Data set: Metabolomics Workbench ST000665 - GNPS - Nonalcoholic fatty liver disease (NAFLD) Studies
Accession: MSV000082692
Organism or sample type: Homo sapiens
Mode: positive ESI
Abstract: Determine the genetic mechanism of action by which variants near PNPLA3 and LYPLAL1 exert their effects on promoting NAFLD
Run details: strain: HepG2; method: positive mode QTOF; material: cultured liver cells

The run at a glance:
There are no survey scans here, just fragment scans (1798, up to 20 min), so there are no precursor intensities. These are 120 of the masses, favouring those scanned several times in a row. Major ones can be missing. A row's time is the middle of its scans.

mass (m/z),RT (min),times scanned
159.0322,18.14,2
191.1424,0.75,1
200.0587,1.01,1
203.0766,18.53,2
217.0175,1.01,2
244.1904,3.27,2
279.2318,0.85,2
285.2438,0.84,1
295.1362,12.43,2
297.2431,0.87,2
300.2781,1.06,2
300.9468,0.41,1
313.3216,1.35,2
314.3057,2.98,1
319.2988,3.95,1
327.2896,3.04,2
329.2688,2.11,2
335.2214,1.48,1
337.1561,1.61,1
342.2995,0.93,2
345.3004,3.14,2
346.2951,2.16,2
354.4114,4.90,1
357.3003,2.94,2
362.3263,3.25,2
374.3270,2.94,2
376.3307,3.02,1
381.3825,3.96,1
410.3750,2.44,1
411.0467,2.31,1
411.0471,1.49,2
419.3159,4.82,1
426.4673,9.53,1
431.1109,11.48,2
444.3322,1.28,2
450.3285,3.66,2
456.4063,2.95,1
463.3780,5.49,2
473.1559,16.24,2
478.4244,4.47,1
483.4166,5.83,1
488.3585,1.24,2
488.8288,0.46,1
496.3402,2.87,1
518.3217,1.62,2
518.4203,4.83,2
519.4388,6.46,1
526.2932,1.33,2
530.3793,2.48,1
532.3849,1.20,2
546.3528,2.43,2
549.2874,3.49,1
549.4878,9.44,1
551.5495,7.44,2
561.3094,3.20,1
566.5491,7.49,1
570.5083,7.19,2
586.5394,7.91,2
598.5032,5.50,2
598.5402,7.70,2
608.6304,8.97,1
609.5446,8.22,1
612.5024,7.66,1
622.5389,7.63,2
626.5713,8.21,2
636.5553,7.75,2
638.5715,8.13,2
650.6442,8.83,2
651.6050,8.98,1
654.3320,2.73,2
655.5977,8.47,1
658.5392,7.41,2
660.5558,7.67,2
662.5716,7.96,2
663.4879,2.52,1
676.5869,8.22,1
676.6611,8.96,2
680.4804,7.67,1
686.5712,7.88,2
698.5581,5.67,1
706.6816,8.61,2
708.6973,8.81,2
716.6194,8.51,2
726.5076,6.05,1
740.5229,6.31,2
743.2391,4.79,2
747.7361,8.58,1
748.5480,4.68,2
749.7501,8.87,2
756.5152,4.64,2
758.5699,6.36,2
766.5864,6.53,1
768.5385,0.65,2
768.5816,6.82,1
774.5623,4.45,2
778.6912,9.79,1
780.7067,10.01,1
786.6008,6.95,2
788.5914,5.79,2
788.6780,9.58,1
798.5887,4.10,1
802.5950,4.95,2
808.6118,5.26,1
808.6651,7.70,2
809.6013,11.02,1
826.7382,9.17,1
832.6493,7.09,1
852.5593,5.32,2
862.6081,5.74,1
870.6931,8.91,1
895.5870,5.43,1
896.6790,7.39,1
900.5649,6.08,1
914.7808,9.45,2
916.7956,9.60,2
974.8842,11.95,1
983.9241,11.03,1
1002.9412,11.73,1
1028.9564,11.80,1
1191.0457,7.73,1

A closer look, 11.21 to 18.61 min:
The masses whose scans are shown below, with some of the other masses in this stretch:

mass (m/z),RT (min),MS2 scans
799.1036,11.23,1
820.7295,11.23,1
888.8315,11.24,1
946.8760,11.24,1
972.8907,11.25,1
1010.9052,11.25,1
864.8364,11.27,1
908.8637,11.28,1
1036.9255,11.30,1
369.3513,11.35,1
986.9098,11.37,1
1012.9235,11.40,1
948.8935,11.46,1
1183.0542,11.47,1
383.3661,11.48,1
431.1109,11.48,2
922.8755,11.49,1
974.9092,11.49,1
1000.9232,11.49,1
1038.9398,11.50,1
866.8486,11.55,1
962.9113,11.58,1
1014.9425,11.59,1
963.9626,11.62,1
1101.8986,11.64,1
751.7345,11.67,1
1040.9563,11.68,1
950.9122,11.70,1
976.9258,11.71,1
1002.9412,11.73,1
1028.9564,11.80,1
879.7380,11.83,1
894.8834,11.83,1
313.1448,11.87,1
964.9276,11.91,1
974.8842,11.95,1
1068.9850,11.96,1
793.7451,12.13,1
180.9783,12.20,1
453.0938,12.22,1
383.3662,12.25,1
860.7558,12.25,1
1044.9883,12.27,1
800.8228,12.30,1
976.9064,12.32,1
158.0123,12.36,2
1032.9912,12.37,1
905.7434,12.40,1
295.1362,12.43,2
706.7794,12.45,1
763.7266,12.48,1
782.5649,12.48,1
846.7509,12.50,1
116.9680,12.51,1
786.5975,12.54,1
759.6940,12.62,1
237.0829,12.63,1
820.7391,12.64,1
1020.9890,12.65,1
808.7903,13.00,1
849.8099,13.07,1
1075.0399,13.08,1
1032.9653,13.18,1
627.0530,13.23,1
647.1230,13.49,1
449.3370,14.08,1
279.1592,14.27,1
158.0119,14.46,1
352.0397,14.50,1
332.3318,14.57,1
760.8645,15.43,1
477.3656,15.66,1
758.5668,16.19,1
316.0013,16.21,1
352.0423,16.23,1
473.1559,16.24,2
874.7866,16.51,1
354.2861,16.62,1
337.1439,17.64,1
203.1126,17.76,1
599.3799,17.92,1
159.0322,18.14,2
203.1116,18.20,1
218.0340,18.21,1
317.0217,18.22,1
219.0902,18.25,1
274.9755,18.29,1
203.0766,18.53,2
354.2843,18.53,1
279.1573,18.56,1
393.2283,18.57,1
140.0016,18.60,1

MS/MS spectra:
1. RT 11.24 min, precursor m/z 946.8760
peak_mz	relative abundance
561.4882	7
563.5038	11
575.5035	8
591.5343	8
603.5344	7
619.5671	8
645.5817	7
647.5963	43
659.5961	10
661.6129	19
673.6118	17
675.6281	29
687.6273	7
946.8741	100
[M+NH4]+ of TG 57:2, C60H112O6 (rule-based lipid annotation).
Fragment ions: 561.4882: C36H65O4+; 563.5038: C36H67O4+; 575.5035: C37H67O4+; 591.5343: C38H71O4+; 603.5344: C39H71O4+; 619.5671: C40H75O4+; 645.5817: C42H77O4+; 647.5963: C42H79O4+; 659.5961: C43H79O4+; 661.6129: C43H81O4+; 673.6118: C44H81O4+; 675.6281: C44H83O4+; 687.6273: C45H83O4+; 946.8741: C60H116NO6+ (precursor)

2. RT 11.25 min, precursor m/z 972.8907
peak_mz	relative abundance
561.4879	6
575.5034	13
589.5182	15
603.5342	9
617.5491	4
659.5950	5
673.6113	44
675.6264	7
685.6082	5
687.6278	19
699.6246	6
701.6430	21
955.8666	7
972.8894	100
Level 3: TG 59:3 | C62H114O6 | [M+NH4]+. Sum composition; the individual chains are not resolved.
Fragment ions: 561.4879: C36H65O4+; 575.5034: C37H67O4+; 589.5182: C38H69O4+; 603.5342: C39H71O4+; 617.5491: C40H73O4+; 659.5950: C43H79O4+; 673.6113: C44H81O4+; 675.6264: C44H83O4+; 687.6278: C45H83O4+; 701.6430: C46H85O4+; 955.8666: C62H115O6+ (loss of NH3); 972.8894: C62H118NO6+ (precursor)

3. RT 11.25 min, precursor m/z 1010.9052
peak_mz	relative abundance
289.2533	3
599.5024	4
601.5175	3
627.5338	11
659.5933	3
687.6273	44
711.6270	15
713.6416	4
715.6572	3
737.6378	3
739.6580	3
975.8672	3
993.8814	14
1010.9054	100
Lipid: TG 62:5 (C65H116O6, [M+NH4]+). Only the total of carbons and double bonds is known.
Fragment ions: 289.2533: C20H33O+; 599.5024: C39H67O4+; 601.5175: C39H69O4+; 627.5338: C41H71O4+; 687.6273: C45H83O4+; 711.6270: C47H83O4+; 713.6416: C47H85O4+; 715.6572: C47H87O4+; 739.6580: C49H87O4+; 993.8814: C65H117O6+ (loss of NH3); 1010.9054: C65H120NO6+ (precursor)

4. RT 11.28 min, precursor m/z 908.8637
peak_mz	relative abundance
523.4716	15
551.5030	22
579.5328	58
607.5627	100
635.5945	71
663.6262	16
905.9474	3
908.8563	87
[M+NH4]+ of TG 54:0, C57H110O6 (rule-based lipid annotation).
Fragment ions: 523.4716: C33H63O4+; 551.5030: C35H67O4+; 579.5328: C37H71O4+; 635.5945: C41H79O4+; 663.6262: C43H83O4+; 908.8563: C57H114NO6+ (precursor)

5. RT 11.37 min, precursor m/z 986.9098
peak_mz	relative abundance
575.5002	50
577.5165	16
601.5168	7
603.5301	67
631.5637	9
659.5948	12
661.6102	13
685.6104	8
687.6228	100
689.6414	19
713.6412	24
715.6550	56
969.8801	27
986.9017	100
Level 3: TG 60:3 | C63H116O6 | [M+NH4]+.
Fragment ions: 577.5165: C37H69O4+; 601.5168: C39H69O4+; 631.5637: C41H75O4+; 659.5948: C43H79O4+; 661.6102: C43H81O4+; 685.6104: C45H81O4+; 689.6414: C45H85O4+; 713.6412: C47H85O4+; 969.8801: C63H117O6+ (loss of NH3); 986.9017: C63H120NO6+ (precursor)

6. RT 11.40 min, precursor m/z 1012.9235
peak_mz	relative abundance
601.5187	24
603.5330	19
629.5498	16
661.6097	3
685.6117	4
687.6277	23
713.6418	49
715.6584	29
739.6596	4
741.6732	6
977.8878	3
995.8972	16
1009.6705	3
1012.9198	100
Level 3: TG 62:4 | C65H118O6 | [M+NH4]+.
Fragment ions: 601.5187: C39H69O4+; 603.5330: C39H71O4+; 629.5498: C41H73O4+; 661.6097: C43H81O4+; 685.6117: C45H81O4+; 687.6277: C45H83O4+; 713.6418: C47H85O4+; 715.6584: C47H87O4+; 739.6596: C49H87O4+; 741.6732: C49H89O4+; 977.8878: C65H117O5+ (loss of H2O + NH3); 995.8972: C65H119O6+ (loss of NH3); 1012.9198: C65H122NO6+ (precursor)

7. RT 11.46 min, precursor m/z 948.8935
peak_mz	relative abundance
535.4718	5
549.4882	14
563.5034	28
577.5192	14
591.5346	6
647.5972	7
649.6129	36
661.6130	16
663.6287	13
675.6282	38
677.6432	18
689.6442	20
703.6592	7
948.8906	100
Lipid: TG 57:1 (C60H114O6, [M+NH4]+).
Fragment ions: 535.4718: C34H63O4+; 549.4882: C35H65O4+; 563.5034: C36H67O4+; 577.5192: C37H69O4+; 591.5346: C38H71O4+; 647.5972: C42H79O4+; 649.6129: C42H81O4+; 661.6130: C43H81O4+; 663.6287: C43H83O4+; 675.6282: C44H83O4+; 677.6432: C44H85O4+; 689.6442: C45H85O4+; 703.6592: C46H87O4+; 948.8906: C60H118NO6+ (precursor)

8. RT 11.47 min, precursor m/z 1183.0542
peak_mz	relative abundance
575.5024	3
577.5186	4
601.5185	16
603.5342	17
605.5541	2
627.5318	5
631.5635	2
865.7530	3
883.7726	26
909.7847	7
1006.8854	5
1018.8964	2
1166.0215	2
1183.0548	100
The ion is C75H140NO8+.

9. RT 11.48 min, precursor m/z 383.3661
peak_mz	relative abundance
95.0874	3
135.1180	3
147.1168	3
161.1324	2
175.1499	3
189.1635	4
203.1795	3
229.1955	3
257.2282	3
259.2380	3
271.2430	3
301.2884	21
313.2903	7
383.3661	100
The ion is C28H47+. Class: Steroids and steroid derivatives.
Fragment ions: 135.1180: C10H15+; 147.1168: C11H15+; 161.1324: C12H17+; 189.1635: C14H21+; 203.1795: C15H23+; 229.1955: C17H25+; 257.2282: C19H29+; 271.2430: C20H31+; 301.2884: C22H37+ (loss of C6H10); 313.2903: C23H37+ (loss of C5H10); 383.3661: C28H47+ (precursor)

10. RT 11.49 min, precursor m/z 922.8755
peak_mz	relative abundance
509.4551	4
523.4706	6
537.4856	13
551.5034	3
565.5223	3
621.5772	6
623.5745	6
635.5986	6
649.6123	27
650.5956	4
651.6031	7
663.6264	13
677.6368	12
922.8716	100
Level 4: C58H116NO6+.
Fragment ions: 509.4551: C32H61O4+; 523.4706: C33H63O4+; 537.4856: C34H65O4+; 551.5034: C35H67O4+; 565.5223: C36H69O4+; 635.5986: C41H79O4+; 649.6123: C42H81O4+; 663.6264: C43H83O4+; 922.8716: C58H116NO6+ (precursor)

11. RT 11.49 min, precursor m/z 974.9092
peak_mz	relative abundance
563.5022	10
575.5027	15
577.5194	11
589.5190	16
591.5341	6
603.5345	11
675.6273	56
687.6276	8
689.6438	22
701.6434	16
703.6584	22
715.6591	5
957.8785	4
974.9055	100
Lipid: TG 59:2 (C62H116O6, [M+NH4]+).
Fragment ions: 563.5022: C36H67O4+; 575.5027: C37H67O4+; 577.5194: C37H69O4+; 589.5190: C38H69O4+; 591.5341: C38H71O4+; 603.5345: C39H71O4+; 675.6273: C44H83O4+; 687.6276: C45H83O4+; 689.6438: C45H85O4+; 701.6434: C46H85O4+; 703.6584: C46H87O4+; 715.6591: C47H87O4+; 974.9055: C62H120NO6+ (precursor)

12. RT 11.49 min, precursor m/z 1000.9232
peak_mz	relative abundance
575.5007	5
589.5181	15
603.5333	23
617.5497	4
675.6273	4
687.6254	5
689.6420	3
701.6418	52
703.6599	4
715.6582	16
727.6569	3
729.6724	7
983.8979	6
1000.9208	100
triacylglycerol; TG 61:3; C64H118O6; [M+NH4]+.
Fragment ions: 575.5007: C37H67O4+; 589.5181: C38H69O4+; 603.5333: C39H71O4+; 617.5497: C40H73O4+; 675.6273: C44H83O4+; 687.6254: C45H83O4+; 689.6420: C45H85O4+; 701.6418: C46H85O4+; 703.6599: C46H87O4+; 715.6582: C47H87O4+; 727.6569: C48H87O4+; 729.6724: C48H89O4+; 983.8979: C64H119O6+ (loss of NH3); 1000.9208: C64H122NO6+ (precursor)

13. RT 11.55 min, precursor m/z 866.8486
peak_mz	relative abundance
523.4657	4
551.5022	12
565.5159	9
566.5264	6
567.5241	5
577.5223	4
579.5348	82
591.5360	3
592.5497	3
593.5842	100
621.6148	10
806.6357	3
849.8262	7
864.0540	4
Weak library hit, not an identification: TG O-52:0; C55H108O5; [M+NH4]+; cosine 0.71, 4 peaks.

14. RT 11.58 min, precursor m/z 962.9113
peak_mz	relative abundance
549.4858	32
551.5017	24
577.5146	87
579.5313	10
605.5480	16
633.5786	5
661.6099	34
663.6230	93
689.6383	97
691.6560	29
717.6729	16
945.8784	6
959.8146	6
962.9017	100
Lipid: TG 58:1 (C61H116O6, [M+NH4]+).
Fragment ions: 549.4858: C35H65O4+; 551.5017: C35H67O4+; 605.5480: C39H73O4+; 633.5786: C41H77O4+; 661.6099: C43H81O4+; 717.6729: C47H89O4+; 962.9017: C61H120NO6+ (precursor)

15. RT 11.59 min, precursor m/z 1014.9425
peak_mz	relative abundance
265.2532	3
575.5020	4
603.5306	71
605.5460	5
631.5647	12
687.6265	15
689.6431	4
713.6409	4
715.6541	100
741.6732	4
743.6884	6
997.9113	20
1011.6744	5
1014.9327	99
[M+NH4]+ of TG 62:3, C65H120O6 (rule-based lipid annotation).
Fragment ions: 631.5647: C41H75O4+; 687.6265: C45H83O4+; 713.6409: C47H85O4+; 741.6732: C49H89O4+; 743.6884: C49H91O4+; 997.9113: C65H121O6+ (loss of NH3); 1014.9327: C65H124NO6+ (precursor)

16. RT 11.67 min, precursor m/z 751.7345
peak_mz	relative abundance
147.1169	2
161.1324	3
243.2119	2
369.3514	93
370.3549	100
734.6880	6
Tentative composition C52H95O2+.

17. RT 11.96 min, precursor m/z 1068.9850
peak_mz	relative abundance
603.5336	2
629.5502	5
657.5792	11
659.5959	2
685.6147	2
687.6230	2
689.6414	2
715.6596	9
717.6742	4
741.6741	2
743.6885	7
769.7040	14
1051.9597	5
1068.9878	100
Likely formula C69H126O6 ([M+NH4]+, ion C69H130NO6+).
Fragment ions: 603.5336: C39H71O4+; 629.5502: C41H73O4+; 657.5792: C43H77O4+; 659.5959: C43H79O4+; 685.6147: C45H81O4+; 689.6414: C45H85O4+; 715.6596: C47H87O4+; 717.6742: C47H89O4+; 741.6741: C49H89O4+; 743.6885: C49H91O4+; 769.7040: C51H93O4+; 1051.9597: C69H127O6+ (loss of NH3); 1068.9878: C69H130NO6+ (precursor)

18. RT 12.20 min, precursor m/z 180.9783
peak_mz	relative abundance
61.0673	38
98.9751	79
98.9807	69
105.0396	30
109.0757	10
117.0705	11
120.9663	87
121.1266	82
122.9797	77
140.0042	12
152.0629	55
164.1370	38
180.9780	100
No confident match or formula.

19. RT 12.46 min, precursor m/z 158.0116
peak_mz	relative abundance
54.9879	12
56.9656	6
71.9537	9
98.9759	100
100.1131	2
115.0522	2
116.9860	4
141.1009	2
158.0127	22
Likely inorganic or metal-containing ion.

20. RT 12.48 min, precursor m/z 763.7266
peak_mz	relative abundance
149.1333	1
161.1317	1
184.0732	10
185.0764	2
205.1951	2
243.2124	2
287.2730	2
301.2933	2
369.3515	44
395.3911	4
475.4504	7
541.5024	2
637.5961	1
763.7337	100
Probably CE 26:1, C53H94O2, as [M+H]+.
Fragment ions: 243.2124: C18H27+; 287.2730: C21H35+; 369.3515: C27H45+; 395.3911: C26H51O2+; 475.4504: C32H59O2+; 763.7337: C53H95O2+ (precursor)

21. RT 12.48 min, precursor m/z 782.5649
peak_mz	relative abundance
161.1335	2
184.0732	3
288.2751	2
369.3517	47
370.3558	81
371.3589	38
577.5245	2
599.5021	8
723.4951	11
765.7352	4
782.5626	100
Tentative composition C42H82NNaO8P+. This spectrum alone may not be enough to confirm it.
Fragment ions: 723.4951: C39H73NaO8P+ (loss of C3H9N); 782.5626: C42H82NNaO8P+ (precursor)

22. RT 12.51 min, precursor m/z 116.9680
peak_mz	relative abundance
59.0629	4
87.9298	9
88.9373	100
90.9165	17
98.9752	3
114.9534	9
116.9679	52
Likely inorganic or metal-containing ion.

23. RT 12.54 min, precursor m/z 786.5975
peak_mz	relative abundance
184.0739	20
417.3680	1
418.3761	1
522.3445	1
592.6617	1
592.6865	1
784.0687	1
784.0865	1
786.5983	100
PC 36:2, C44H84NO8P, [M+H]+; phosphatidylcholine by its class-specific fragments. Sum composition; the individual chains are not resolved.
Fragment ions: 184.0739: C5H15NO4P+; 786.5983: C44H85NO8P+ (precursor)

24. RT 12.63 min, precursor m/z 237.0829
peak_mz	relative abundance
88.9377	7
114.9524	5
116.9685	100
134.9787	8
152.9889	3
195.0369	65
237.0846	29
Likely inorganic or metal-containing ion.

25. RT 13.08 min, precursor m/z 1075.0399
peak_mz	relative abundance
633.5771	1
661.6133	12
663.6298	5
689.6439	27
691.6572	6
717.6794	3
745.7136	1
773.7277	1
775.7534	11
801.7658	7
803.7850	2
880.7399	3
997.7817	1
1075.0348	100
Tentative composition C69H136NO6+.
Fragment ions: 661.6133: C43H81O4+; 663.6298: C43H83O4+; 689.6439: C45H85O4+; 691.6572: C45H87O4+; 717.6794: C47H89O4+; 775.7534: C51H99O4+; 801.7658: C53H101O4+; 803.7850: C53H103O4+; 1075.0348: C69H136NO6+ (precursor)

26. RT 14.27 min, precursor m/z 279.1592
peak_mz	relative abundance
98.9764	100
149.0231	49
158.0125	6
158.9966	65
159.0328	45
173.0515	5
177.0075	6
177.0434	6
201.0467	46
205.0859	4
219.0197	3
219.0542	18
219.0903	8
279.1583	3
Reads as calcium adduct ion (CaC10H27N2O4+).

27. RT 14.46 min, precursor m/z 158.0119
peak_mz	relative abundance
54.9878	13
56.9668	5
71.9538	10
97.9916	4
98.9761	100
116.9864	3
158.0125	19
Likely inorganic or metal-containing ion.

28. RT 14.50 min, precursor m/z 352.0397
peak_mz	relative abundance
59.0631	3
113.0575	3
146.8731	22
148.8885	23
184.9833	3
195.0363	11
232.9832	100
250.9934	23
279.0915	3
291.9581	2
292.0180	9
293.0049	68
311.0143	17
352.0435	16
Ranked ion formulas (unconfirmed): C9H16NNaO10P+ 0.08.

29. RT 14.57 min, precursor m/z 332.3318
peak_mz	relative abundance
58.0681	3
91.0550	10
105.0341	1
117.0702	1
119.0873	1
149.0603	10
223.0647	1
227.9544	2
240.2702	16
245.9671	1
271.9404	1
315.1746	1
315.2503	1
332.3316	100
Tentative composition C23H42N+. This spectrum alone may not be enough to confirm it.
Fragment ions: 91.0550: C7H7+; 117.0702: C9H9+; 240.2702: C16H34N+ (loss of C7H8); 332.3316: C23H42N+ (precursor)

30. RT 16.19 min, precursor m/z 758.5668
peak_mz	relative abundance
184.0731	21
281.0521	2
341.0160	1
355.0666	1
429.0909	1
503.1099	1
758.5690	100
Fragments are those of a phosphatidylcholine. Mass fits PC 34:2, C42H80NO8P, as [M+H]+.
Fragment ions: 184.0731: C5H15NO4P+; 758.5690: C42H81NO8P+ (precursor)

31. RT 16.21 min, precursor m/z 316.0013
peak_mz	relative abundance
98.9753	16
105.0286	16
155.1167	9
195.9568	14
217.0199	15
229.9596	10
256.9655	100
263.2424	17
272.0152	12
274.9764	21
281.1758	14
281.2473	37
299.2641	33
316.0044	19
No confident match or formula.

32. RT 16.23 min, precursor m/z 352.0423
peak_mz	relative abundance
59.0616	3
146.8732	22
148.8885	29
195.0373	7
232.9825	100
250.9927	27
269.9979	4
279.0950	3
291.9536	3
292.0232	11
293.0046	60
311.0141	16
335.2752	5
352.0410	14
Precursor loses C2H4O2 to 292.0232. Ranked ion formulas (unconfirmed): C14H14N3O4S2+ 0.47.

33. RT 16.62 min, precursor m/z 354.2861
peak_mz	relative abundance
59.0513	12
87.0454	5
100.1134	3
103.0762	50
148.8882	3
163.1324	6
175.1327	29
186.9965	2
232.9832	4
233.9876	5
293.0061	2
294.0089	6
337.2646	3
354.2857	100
Fragments with one fitting formula: 163.1324 C8H19O3+, 103.0762 C5H11O2+.

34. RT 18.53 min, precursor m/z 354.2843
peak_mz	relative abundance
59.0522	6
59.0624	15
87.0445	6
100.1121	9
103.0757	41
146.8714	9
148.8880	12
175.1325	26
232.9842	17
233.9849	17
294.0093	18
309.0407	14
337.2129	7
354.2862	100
Tentative composition C17H40NO6+.

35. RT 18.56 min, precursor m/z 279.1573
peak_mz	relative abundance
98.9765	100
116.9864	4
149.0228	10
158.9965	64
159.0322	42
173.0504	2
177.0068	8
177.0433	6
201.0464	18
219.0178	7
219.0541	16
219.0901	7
Reads as calcium adduct ion (CaC10H27N2O4+).

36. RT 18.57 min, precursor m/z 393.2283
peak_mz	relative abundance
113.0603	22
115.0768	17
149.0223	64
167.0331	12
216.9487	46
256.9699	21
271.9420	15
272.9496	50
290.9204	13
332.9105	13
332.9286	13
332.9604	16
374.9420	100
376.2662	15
Tentative composition C22H33O6+. Much of the strong signal is not assigned to this ion.

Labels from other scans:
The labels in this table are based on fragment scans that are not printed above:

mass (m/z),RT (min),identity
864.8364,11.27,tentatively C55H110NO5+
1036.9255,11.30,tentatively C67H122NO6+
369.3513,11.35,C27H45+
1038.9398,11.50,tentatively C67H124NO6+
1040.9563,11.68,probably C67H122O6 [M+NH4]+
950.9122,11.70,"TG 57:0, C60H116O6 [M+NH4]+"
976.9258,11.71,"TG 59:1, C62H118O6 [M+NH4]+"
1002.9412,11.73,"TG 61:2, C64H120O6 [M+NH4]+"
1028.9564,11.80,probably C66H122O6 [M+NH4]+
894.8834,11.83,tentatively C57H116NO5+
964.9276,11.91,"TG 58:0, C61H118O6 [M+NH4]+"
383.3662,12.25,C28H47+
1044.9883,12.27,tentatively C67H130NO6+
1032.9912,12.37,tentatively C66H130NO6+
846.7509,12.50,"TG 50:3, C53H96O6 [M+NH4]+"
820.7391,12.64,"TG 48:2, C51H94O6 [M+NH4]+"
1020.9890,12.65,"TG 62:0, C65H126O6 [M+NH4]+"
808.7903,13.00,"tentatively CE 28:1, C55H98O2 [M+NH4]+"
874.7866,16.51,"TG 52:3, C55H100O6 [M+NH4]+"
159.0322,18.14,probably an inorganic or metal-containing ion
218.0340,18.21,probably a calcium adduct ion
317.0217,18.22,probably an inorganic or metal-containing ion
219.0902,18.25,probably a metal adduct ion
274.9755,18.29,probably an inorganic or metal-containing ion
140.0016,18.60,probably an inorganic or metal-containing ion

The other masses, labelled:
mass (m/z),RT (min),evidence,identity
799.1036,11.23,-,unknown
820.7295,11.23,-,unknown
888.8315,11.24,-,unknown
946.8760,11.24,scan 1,"TG 57:2, C60H112O6 [M+NH4]+"
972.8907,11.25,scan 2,"TG 59:3, C62H114O6 [M+NH4]+"
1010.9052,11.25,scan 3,"TG 62:5, C65H116O6 [M+NH4]+"
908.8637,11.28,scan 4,"TG 54:0, C57H110O6 [M+NH4]+"
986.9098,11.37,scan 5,"TG 60:3, C63H116O6 [M+NH4]+"
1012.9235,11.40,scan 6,"TG 62:4, C65H118O6 [M+NH4]+"
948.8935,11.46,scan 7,"TG 57:1, C60H114O6 [M+NH4]+"
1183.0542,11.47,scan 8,probably C75H140NO8+
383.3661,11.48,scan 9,C28H47+
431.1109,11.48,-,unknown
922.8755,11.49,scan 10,C58H116NO6+
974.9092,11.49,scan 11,"TG 59:2, C62H116O6 [M+NH4]+"
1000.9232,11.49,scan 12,"TG 61:3, C64H118O6 [M+NH4]+"
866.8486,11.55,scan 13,unknown
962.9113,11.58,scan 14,"TG 58:1, C61H116O6 [M+NH4]+"
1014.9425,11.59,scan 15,"TG 62:3, C65H120O6 [M+NH4]+"
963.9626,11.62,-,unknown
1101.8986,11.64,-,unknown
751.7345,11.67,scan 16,tentatively C52H95O2+
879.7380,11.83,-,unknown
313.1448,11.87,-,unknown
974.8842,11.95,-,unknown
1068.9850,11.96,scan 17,probably C69H126O6 [M+NH4]+
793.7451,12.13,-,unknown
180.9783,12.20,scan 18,unknown
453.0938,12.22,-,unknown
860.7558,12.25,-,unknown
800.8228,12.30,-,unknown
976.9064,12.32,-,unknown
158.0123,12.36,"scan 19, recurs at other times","probably an inorganic or metal-containing ion (perhaps background, or a peak's tail)"
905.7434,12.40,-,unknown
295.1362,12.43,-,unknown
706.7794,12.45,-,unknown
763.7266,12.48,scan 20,"likely CE 26:1, C53H94O2 [M+H]+"
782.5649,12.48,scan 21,tentatively C42H82NNaO8P+
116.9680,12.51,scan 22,probably an inorganic or metal-containing ion
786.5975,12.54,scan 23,"PC 36:2, C44H84NO8P [M+H]+"
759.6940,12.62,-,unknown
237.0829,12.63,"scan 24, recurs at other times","probably an inorganic or metal-containing ion (perhaps background, or a peak's tail)"
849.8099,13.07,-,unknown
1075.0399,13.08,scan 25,tentatively C69H136NO6+
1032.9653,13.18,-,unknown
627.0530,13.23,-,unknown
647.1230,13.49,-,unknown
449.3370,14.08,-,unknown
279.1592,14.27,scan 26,probably a calcium adduct ion
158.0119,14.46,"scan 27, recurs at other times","probably an inorganic or metal-containing ion (perhaps background, or a peak's tail)"
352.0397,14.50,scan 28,unknown
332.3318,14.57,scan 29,tentatively C23H42N+
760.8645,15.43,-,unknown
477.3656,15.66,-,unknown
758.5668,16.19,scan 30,"PC 34:2, C42H80NO8P [M+H]+"
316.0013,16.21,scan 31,unknown
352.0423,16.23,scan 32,unknown
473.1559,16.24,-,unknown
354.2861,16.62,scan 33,unknown
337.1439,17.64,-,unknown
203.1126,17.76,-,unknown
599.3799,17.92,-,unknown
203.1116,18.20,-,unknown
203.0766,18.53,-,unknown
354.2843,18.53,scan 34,tentatively C17H40NO6+
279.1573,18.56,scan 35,probably a calcium adduct ion
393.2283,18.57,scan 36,tentatively C22H33O6+ (the spectrum may be mixed)